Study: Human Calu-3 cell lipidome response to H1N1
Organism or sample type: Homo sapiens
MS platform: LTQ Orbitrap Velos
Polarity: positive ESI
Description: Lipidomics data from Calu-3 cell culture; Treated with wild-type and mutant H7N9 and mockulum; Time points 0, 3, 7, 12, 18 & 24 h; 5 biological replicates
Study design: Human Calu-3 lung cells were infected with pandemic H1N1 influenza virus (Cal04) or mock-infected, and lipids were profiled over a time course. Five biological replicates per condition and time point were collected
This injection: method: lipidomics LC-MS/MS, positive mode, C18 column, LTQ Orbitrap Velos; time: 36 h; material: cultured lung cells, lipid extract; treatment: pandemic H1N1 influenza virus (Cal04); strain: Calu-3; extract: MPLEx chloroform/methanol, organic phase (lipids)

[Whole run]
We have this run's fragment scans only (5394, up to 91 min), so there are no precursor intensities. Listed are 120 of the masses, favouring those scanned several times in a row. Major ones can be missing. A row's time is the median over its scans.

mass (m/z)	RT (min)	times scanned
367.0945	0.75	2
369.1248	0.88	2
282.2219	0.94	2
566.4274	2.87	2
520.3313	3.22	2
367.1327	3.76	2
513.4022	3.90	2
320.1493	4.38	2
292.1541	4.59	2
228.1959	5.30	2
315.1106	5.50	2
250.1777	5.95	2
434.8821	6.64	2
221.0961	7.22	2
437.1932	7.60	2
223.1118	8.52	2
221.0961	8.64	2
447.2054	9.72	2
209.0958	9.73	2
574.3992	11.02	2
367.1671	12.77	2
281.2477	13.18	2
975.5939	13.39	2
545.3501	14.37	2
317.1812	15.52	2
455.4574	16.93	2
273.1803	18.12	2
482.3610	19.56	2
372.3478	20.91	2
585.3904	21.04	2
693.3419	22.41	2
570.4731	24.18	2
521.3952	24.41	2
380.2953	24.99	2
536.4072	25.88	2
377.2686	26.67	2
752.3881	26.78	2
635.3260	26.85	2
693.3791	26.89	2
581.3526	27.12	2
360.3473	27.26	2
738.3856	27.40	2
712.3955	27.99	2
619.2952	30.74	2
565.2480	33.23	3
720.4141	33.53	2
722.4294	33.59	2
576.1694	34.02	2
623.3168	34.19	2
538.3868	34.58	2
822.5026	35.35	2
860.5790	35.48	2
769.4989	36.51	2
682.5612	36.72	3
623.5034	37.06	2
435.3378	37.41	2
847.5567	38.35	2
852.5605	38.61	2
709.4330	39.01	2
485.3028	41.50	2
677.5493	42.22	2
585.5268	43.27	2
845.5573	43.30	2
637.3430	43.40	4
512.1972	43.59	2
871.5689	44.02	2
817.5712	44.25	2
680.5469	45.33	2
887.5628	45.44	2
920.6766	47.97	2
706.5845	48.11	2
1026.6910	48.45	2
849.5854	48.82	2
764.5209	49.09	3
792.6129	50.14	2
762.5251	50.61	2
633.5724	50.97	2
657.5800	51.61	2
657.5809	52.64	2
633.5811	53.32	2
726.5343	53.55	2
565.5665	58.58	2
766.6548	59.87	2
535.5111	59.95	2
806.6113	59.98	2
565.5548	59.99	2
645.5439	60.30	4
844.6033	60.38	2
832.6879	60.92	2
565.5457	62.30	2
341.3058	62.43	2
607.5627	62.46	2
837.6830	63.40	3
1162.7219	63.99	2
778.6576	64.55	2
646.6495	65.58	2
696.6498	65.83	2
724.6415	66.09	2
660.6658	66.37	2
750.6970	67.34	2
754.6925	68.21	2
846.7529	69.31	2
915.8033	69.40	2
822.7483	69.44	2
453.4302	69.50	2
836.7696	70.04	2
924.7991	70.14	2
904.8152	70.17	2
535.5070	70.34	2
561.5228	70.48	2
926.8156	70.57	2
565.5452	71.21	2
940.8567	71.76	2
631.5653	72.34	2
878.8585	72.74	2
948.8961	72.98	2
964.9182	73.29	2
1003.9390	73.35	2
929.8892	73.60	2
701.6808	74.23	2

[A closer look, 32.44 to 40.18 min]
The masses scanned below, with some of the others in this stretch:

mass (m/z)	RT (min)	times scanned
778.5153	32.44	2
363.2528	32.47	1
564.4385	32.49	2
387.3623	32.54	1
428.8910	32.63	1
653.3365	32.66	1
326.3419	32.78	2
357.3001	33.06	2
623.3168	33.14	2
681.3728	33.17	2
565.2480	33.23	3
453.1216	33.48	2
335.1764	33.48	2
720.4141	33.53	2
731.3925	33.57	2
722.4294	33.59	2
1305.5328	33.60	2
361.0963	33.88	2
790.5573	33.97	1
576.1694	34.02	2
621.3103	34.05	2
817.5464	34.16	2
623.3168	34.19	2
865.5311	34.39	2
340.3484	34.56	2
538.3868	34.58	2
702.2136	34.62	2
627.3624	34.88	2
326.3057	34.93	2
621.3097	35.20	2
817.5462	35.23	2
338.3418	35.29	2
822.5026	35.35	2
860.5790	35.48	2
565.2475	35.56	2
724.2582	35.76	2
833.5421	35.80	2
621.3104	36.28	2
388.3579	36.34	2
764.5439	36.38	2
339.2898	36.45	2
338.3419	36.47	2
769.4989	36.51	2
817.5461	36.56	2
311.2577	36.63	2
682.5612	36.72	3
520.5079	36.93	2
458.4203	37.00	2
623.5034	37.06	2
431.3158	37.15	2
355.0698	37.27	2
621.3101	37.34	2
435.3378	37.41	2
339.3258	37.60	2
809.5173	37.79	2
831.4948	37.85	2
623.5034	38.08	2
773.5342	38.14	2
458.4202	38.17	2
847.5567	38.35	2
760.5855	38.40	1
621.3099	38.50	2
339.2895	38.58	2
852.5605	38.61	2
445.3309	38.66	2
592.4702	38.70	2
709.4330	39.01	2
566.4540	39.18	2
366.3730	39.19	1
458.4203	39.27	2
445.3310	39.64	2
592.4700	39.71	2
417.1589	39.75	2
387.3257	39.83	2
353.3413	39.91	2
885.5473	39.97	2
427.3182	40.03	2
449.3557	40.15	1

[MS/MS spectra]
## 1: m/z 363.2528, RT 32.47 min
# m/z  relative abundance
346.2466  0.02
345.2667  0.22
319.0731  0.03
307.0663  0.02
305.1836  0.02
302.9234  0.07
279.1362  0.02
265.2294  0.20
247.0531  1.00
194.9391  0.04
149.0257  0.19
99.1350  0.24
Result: Ion formula probably C22H35O4+. A better scan would help confirm this. Some main peaks are unassigned, so the spectrum may be mixed.

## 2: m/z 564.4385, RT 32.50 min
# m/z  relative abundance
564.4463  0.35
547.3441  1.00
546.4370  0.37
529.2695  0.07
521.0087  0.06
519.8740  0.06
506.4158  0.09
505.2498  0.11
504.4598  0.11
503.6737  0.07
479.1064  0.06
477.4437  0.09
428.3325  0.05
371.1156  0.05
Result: The ion is C30H63NO6P+. A better scan would help confirm this. Some main peaks are unassigned, so the spectrum may be mixed.

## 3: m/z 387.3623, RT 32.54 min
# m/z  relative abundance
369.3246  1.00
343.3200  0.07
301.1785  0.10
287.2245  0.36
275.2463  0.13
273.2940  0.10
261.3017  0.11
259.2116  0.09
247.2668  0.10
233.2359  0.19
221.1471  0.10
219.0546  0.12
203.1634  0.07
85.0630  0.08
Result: The ion is C27H47O+. A better scan would help confirm this. Some main peaks are unassigned, so the spectrum may be mixed.

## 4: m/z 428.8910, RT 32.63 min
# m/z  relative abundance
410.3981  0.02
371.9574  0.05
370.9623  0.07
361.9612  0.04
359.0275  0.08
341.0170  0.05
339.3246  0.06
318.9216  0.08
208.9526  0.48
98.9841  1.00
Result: [M+H]+ of C9H15Cl6O4P; probably Tris(1,3-dichloro-2-propyl) phosphate, O=P(OC(CCl)CCl)(OC(CCl)CCl)OC(CCl)CCl or a near isomer. Likely class: Organic phosphoric acids and derivatives.
Assigned peaks: 208.9526 C3H8Cl2O4P+
Candidates for C9H15Cl6O4P [M+H]+, with the chance of each: 0.40 Tris(1,3-dichloro-2-propyl) phosphate, O=P(OC(CCl)CCl)(OC(CCl)CCl)OC(CCl)CCl | 0.60 none of these

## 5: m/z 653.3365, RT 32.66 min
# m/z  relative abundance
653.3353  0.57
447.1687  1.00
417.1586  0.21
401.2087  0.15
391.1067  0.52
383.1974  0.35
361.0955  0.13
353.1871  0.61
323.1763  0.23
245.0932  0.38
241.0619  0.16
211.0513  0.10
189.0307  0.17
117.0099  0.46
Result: Ion formula probably C34H55O8P2+.
Assigned peaks: 189.0307 C7H10O4P+ | 211.0513 C10H12O3P+ | 241.0619 C11H14O4P+ | 245.0932 C11H18O4P+ | 323.1763 C18H28O3P+ | 353.1871 C19H30O4P+ | 361.0955 C15H23O6P2+ | 383.1974 C20H32O5P+ | 391.1067 C16H25O7P2+ | 417.1586 C19H31O6P2+ | 447.1687 C20H33O7P2+ | 653.3353 C34H55O8P2+ (precursor)

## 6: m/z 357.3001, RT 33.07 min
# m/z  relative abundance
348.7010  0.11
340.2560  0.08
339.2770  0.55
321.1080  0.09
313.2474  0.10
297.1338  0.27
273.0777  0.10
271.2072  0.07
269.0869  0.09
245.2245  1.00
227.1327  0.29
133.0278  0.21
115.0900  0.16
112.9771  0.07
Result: Ion formula probably C21H41O4+.

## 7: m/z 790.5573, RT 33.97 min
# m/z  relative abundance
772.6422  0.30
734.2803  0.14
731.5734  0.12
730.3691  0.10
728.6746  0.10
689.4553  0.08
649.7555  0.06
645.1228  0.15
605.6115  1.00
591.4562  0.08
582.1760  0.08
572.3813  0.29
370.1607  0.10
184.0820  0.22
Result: Tentatively the lipid PS 36:1 (C42H80NO10P, [M+H]+).
Assigned peaks: 184.0820 C5H14NO6+

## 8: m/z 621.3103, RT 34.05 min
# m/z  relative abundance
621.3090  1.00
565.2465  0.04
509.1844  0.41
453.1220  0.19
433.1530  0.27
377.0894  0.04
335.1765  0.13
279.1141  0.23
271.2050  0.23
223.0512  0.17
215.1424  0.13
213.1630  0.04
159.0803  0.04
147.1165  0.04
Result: Ion C33H51O7P2+, likely [M+H]+ of C33H50O7P2; structure open.
Assigned peaks: 147.1165 C11H15+ | 159.0803 C11H11O+ | 213.1630 C16H21+ | 215.1424 C15H19O+ | 223.0512 C11H12O3P+ | 271.2050 C19H27O+ | 279.1141 C15H20O3P+ | 335.1765 C19H28O3P+ | 377.0894 C15H23O7P2+ | 433.1530 C19H31O7P2+ | 453.1220 C21H27O7P2+ | 509.1844 C25H35O7P2+ | 565.2465 C29H43O7P2+ | 621.3090 C33H51O7P2+ (precursor)

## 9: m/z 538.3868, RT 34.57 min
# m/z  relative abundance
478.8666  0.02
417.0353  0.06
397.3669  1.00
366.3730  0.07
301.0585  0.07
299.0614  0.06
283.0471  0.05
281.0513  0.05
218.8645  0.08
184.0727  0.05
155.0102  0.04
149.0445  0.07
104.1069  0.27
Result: Fragments are those of a lysophosphatidylethanolamine. Mass fits LPE 22:0, C27H56NO7P, as [M+H]+. Branching and the place of the chain on the backbone are not determined.
Assigned peaks: 366.3730 C24H48NO+ | 397.3669 C25H49O3+

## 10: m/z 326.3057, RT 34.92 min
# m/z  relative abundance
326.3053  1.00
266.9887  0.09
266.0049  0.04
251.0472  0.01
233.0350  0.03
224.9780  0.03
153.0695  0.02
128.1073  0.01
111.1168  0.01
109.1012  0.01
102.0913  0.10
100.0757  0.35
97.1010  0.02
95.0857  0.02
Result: The ion is C20H40NO2+.
Assigned peaks: 95.0857 C7H11+ | 97.1010 C7H13+ | 100.0757 C5H10NO+ | 102.0913 C5H12NO+ | 326.3053 C20H40NO2+ (precursor)

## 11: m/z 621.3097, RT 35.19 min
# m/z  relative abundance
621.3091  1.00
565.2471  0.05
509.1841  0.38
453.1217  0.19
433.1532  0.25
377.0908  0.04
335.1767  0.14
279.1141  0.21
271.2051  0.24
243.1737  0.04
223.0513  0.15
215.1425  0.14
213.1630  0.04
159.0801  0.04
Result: Ion C33H51O7P2+, likely [M+H]+ of C33H50O7P2; structure open. Likely class: Benzene and substituted derivatives.
Assigned peaks: 159.0801 C11H11O+ | 213.1630 C16H21+ | 215.1425 C15H19O+ | 223.0513 C11H12O3P+ | 243.1737 C17H23O+ | 271.2051 C19H27O+ | 279.1141 C15H20O3P+ | 335.1767 C19H28O3P+ | 377.0908 C15H23O7P2+ | 433.1532 C19H31O7P2+ | 453.1217 C21H27O7P2+ | 509.1841 C25H35O7P2+ | 565.2471 C29H43O7P2+ | 621.3091 C33H51O7P2+ (precursor)

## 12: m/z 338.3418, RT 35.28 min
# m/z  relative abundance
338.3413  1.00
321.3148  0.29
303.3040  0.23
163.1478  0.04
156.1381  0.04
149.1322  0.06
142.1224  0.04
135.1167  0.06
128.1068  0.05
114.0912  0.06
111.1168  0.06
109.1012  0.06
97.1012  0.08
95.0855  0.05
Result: Ion C22H44NO+, likely [M+H]+ of C22H43NO; structure open. Likely class: Fatty Acyls.
Assigned peaks: 95.0855 C7H11+ | 97.1012 C7H13+ | 109.1012 C8H13+ | 111.1168 C8H15+ | 114.0912 C6H12NO+ | 128.1068 C7H14NO+ | 135.1167 C10H15+ | 142.1224 C8H16NO+ | 149.1322 C11H17+ | 156.1381 C9H18NO+ | 163.1478 C12H19+ | 303.3040 C22H39+ | 321.3148 C22H41O+ | 338.3413 C22H44NO+ (precursor)

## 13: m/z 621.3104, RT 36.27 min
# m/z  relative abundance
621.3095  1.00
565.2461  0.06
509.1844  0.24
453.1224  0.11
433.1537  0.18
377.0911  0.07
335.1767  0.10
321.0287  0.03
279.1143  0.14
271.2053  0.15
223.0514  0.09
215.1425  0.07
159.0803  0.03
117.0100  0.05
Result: Ion C33H51O7P2+, likely [M+H]+ of C33H50O7P2; structure open. Likely class: Benzene and substituted derivatives.
Assigned peaks: 159.0803 C11H11O+ | 215.1425 C15H19O+ | 223.0514 C11H12O3P+ | 271.2053 C19H27O+ | 279.1143 C15H20O3P+ | 321.0287 C11H15O7P2+ | 335.1767 C19H28O3P+ | 377.0911 C15H23O7P2+ | 433.1537 C19H31O7P2+ | 453.1224 C21H27O7P2+ | 509.1844 C25H35O7P2+ | 565.2461 C29H43O7P2+ | 621.3095 C33H51O7P2+ (precursor)

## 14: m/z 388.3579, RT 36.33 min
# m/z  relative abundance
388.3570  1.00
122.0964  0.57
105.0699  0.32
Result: [M+H]+ of C26H45NO; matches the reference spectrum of C(Cc1ccccc1)NC(=O)CCCCCCCCCCCCCCCCC. Chain, branch and double-bond positions are not determined.
Assigned peaks: 105.0699 C8H9+ | 122.0964 C8H12N+ | 388.3570 C26H46NO+ (precursor)

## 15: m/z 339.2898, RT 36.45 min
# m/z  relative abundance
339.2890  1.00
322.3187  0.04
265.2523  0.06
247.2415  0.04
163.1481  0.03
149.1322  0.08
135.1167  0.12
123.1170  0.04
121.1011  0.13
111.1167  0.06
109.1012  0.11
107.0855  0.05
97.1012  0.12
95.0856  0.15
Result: The ion is C21H39O3+.
Assigned peaks: 95.0856 C7H11+ | 97.1012 C7H13+ | 107.0855 C8H11+ | 109.1012 C8H13+ | 111.1167 C8H15+ | 121.1011 C9H13+ | 123.1170 C9H15+ | 135.1167 C10H15+ | 149.1322 C11H17+ | 163.1481 C12H19+ | 247.2415 C18H31+ | 265.2523 C18H33O+ | 339.2890 C21H39O3+ (precursor)

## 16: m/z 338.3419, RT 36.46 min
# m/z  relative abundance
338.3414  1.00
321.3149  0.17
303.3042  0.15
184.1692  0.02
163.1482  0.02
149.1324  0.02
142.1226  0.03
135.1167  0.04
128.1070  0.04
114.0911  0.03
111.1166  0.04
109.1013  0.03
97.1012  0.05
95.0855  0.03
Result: Ion C22H44NO+, likely [M+H]+ of C22H43NO; structure open. Likely class: Fatty Acyls.
Assigned peaks: 95.0855 C7H11+ | 97.1012 C7H13+ | 109.1013 C8H13+ | 111.1166 C8H15+ | 114.0911 C6H12NO+ | 128.1070 C7H14NO+ | 135.1167 C10H15+ | 142.1226 C8H16NO+ | 149.1324 C11H17+ | 163.1482 C12H19+ | 184.1692 C11H22NO+ | 303.3042 C22H39+ | 321.3149 C22H41O+ | 338.3414 C22H44NO+ (precursor)

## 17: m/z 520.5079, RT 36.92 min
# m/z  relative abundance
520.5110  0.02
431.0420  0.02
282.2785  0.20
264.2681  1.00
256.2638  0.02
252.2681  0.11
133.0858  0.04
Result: [M+H-H2O]+ of Cer 18:1;O2/16:0, C34H67NO3 (rule-based lipid annotation). Double-bond positions are not determined.
Assigned peaks: 252.2681 C17H34N+ | 264.2681 C18H34N+ | 282.2785 C18H36NO+ | 520.5110 C34H66NO2+ (precursor)

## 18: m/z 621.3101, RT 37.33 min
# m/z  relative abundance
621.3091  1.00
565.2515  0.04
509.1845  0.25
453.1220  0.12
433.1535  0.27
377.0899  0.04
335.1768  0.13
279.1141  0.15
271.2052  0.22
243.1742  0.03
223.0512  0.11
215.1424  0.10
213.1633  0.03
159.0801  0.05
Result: Ion C33H51O7P2+, likely [M+H]+ of C33H50O7P2; structure open. Likely class: Benzene and substituted derivatives.
Assigned peaks: 159.0801 C11H11O+ | 213.1633 C16H21+ | 215.1424 C15H19O+ | 223.0512 C11H12O3P+ | 243.1742 C17H23O+ | 271.2052 C19H27O+ | 279.1141 C15H20O3P+ | 335.1768 C19H28O3P+ | 377.0899 C15H23O7P2+ | 433.1535 C19H31O7P2+ | 453.1220 C21H27O7P2+ | 509.1845 C25H35O7P2+ | 621.3091 C33H51O7P2+ (precursor)

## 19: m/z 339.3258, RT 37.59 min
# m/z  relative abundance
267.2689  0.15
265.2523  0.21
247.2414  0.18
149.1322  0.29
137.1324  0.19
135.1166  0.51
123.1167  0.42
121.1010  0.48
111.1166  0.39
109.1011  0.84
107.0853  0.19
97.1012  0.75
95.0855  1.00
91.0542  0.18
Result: The ion is C22H43O2+.
Assigned peaks: 91.0542 C7H7+ | 95.0855 C7H11+ | 97.1012 C7H13+ | 107.0853 C8H11+ | 109.1011 C8H13+ | 111.1166 C8H15+ | 121.1010 C9H13+ | 123.1167 C9H15+ | 135.1166 C10H15+ | 137.1324 C10H17+ | 149.1322 C11H17+ | 265.2523 C18H33O+ | 267.2689 C18H35O+

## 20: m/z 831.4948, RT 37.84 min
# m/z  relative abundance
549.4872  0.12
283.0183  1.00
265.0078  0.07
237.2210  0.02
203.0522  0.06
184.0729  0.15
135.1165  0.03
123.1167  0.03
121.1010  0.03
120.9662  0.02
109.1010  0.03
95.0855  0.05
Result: Ion C41H77NaO13P+, likely [M+Na]+ of C41H77O13P; structure open. Likely class: Glycerophospholipids.
Assigned peaks: 95.0855 C7H11+ | 203.0522 C6H12NaO6+ | 265.0078 C6H11NaO8P+ | 283.0183 C6H13NaO9P+

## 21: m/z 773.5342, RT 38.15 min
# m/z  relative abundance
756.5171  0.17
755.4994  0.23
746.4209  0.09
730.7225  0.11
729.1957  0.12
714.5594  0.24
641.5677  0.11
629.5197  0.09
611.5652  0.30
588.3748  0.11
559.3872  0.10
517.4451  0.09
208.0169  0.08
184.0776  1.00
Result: Ion formula probably C42H78O10P+. This ion alone may not settle the call.

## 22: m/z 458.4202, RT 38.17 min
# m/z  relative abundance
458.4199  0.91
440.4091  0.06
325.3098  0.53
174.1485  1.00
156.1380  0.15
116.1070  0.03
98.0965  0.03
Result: Ion C27H56NO4+, likely [M+H]+ of C27H55NO4; structure open. Likely class: Fatty Acyls.
Assigned peaks: 156.1380 C9H18NO+ | 174.1485 C9H20NO2+ | 325.3098 C21H41O2+ | 440.4091 C27H54NO3+ | 458.4199 C27H56NO4+ (precursor)
Candidates for C27H55NO4 [M+H]+, with the chance of each: 0.10 CCCCCCCCCCCCCCCCCC(=O)OC(C)CN(CC(C)O)CC(C)O (in silico) | 0.90 none of these

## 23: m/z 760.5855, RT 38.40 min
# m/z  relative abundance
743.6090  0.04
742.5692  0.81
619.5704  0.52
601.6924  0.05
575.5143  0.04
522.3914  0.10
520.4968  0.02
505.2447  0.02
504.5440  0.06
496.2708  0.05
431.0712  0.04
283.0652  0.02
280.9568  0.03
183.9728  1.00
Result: Fragments are those of a phosphatidylethanolamine. Mass fits PE 37:1, C42H82NO8P, as [M+H]+.
Assigned peaks: 522.3914 C27H57NO6P+ | 575.5143 C34H72O4P+

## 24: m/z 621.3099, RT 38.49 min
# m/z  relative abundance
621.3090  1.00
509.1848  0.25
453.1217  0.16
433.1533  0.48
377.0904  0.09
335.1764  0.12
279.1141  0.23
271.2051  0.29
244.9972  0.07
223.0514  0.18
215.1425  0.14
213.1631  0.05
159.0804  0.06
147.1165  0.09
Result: Ion C33H51O7P2+, likely [M+H]+ of C33H50O7P2; structure open. Likely class: Benzene and substituted derivatives.
Assigned peaks: 147.1165 C11H15+ | 159.0804 C11H11O+ | 213.1631 C16H21+ | 215.1425 C15H19O+ | 223.0514 C11H12O3P+ | 244.9972 C5H11O7P2+ | 271.2051 C19H27O+ | 279.1141 C15H20O3P+ | 335.1764 C19H28O3P+ | 377.0904 C15H23O7P2+ | 433.1533 C19H31O7P2+ | 453.1217 C21H27O7P2+ | 509.1848 C25H35O7P2+ | 621.3090 C33H51O7P2+ (precursor)

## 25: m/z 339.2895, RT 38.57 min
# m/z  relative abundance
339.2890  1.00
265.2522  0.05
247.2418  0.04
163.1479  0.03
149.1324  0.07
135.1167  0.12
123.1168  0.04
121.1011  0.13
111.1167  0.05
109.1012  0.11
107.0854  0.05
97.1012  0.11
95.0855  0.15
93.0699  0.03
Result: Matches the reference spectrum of MG 18:1: C21H40O4, ion [M+H-H2O]+. Compound class: monoacylglycerol.
Assigned peaks: 93.0699 C7H9+ | 95.0855 C7H11+ | 97.1012 C7H13+ | 107.0854 C8H11+ | 109.1012 C8H13+ | 111.1167 C8H15+ | 121.1011 C9H13+ | 123.1168 C9H15+ | 135.1167 C10H15+ | 149.1324 C11H17+ | 163.1479 C12H19+ | 247.2418 C18H31+ | 265.2522 C18H33O+ | 339.2890 C21H39O3+ (precursor)

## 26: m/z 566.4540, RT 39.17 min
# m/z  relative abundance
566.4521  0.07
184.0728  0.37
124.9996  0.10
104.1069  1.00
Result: The ion is C30H65NO6P+. Likely class: Glycerophospholipids.
Assigned peaks: 104.1069 C5H14NO+ | 124.9996 C2H6O4P+ | 184.0728 C5H15NO4P+ | 566.4521 C30H65NO6P+ (precursor)

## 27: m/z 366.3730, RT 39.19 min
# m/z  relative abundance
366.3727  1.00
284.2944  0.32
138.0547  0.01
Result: The ion is C24H48NO+.
Assigned peaks: 284.2944 C18H38NO+ | 366.3727 C24H48NO+ (precursor)
Candidates for C24H47NO [M+H]+, with the chance of each: 0.12 N-cyclohexyloctadecanamide, CCCCCCCCCCCCCCCCCC(=O)NC1CCCCC1 | 0.04 N-(3-ethylcyclobutyl)octadecanamide, CCCCCCCCCCCCCCCCCC(=O)NC1CC(CC)C1 | 0.84 none of these

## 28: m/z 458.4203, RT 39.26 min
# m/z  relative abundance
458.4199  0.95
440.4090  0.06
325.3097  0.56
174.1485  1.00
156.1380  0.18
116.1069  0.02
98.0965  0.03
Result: Ion C27H56NO4+, likely [M+H]+ of C27H55NO4; structure open. Likely class: Fatty Acyls.
Assigned peaks: 156.1380 C9H18NO+ | 174.1485 C9H20NO2+ | 325.3097 C21H41O2+ | 440.4090 C27H54NO3+ | 458.4199 C27H56NO4+ (precursor)
Candidates for C27H55NO4 [M+H]+, with the chance of each: 0.10 CCCCCCCCCCCCCCCCCC(=O)OC(C)CN(CC(C)O)CC(C)O (in silico) | 0.90 none of these

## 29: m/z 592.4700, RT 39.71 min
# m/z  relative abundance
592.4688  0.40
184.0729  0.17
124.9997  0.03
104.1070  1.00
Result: Lipid LPC O-24:1 (C32H66NO6P, [M+H]+); chains and positions are not fixed.
Assigned peaks: 104.1070 C5H14NO+ | 184.0729 C5H15NO4P+ | 592.4688 C32H67NO6P+ (precursor)

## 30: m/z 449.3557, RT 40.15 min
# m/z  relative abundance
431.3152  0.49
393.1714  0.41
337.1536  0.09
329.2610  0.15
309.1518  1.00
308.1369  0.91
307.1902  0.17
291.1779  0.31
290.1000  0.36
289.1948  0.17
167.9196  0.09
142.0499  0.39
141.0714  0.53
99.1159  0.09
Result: Low-mass fragments fit 142.0499 C6H8NO3+, 99.1159 C7H15+.

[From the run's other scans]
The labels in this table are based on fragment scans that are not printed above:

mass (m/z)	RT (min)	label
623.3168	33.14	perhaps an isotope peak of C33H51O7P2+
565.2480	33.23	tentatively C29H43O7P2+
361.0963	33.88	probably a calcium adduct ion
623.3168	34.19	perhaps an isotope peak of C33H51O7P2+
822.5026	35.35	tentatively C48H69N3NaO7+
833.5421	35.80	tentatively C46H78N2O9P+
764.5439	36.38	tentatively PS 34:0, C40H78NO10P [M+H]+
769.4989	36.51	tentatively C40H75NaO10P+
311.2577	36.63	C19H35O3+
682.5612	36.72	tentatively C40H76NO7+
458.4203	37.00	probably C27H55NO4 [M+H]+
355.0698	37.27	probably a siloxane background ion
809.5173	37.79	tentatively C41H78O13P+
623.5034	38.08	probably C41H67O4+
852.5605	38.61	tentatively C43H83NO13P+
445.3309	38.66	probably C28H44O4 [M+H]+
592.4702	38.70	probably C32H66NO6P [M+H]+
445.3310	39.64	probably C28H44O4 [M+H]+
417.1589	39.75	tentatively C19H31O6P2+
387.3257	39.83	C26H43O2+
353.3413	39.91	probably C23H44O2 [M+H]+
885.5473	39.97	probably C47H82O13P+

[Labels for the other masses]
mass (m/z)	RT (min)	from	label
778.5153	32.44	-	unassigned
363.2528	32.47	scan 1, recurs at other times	tentatively C22H35O4+ (the spectrum may be mixed) (perhaps background, or a peak's tail)
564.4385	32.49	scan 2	probably C30H63NO6P+ (the spectrum may be mixed)
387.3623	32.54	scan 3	probably C27H47O+ (the spectrum may be mixed)
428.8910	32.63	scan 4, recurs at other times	likely Tris(1,3-dichloro-2-propyl) phosphate or an isomer, C9H15Cl6O4P [M+H]+, usually a lab contaminant (perhaps background, or a peak's tail)
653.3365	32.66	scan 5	tentatively C34H55O8P2+
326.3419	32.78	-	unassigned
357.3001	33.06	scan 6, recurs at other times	tentatively C21H41O4+ (perhaps background, or a peak's tail)
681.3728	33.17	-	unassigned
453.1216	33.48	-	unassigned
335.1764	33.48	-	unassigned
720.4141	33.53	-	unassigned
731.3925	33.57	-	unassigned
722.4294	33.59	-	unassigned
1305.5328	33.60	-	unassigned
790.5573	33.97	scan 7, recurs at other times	tentatively PS 36:1, C42H80NO10P [M+H]+ (perhaps background, or a peak's tail)
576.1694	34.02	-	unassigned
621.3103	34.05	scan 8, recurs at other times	probably C33H50O7P2 [M+H]+ (perhaps background, or a peak's tail)
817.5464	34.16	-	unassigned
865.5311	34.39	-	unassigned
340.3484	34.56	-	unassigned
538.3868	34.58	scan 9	LPE 22:0, C27H56NO7P [M+H]+
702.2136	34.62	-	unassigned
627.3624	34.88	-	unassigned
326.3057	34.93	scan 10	C20H40NO2+
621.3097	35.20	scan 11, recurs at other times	probably C33H50O7P2 [M+H]+ (perhaps background, or a peak's tail)
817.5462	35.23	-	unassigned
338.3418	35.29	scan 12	probably C22H43NO [M+H]+
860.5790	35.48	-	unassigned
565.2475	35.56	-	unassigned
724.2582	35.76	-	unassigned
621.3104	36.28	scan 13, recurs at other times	probably C33H50O7P2 [M+H]+ (perhaps background, or a peak's tail)
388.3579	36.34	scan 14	putatively CCCCCCCCCCCCCCCCCC(=O)NCCc1ccccc1 or an isomer, C26H45NO [M+H]+
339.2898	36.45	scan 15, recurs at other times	C21H39O3+ (perhaps background, or a peak's tail)
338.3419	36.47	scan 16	probably C22H43NO [M+H]+
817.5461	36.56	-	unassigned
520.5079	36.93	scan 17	Cer 18:1;O2/16:0, C34H67NO3 [M+H-H2O]+
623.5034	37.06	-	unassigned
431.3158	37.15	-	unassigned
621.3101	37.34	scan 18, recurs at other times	probably C33H50O7P2 [M+H]+ (perhaps background, or a peak's tail)
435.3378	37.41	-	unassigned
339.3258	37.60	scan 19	C22H43O2+
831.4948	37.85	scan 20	probably C41H77O13P [M+Na]+
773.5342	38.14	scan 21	tentatively C42H78O10P+
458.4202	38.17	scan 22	probably C27H55NO4 [M+H]+
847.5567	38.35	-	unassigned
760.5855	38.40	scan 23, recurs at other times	PE 37:1, C42H82NO8P [M+H]+ (perhaps background, or a peak's tail)
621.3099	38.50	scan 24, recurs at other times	probably C33H50O7P2 [M+H]+ (perhaps background, or a peak's tail)
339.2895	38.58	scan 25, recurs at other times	putatively MG 18:1, C21H40O4 [M+H-H2O]+ (perhaps background, or a peak's tail)
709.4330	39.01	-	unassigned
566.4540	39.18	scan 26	C30H65NO6P+
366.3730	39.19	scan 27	C24H48NO+
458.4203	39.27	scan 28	probably C27H55NO4 [M+H]+
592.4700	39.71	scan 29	LPC O-24:1, C32H66NO6P [M+H]+
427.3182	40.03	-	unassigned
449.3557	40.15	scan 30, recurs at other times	unassigned (perhaps background, or a peak's tail)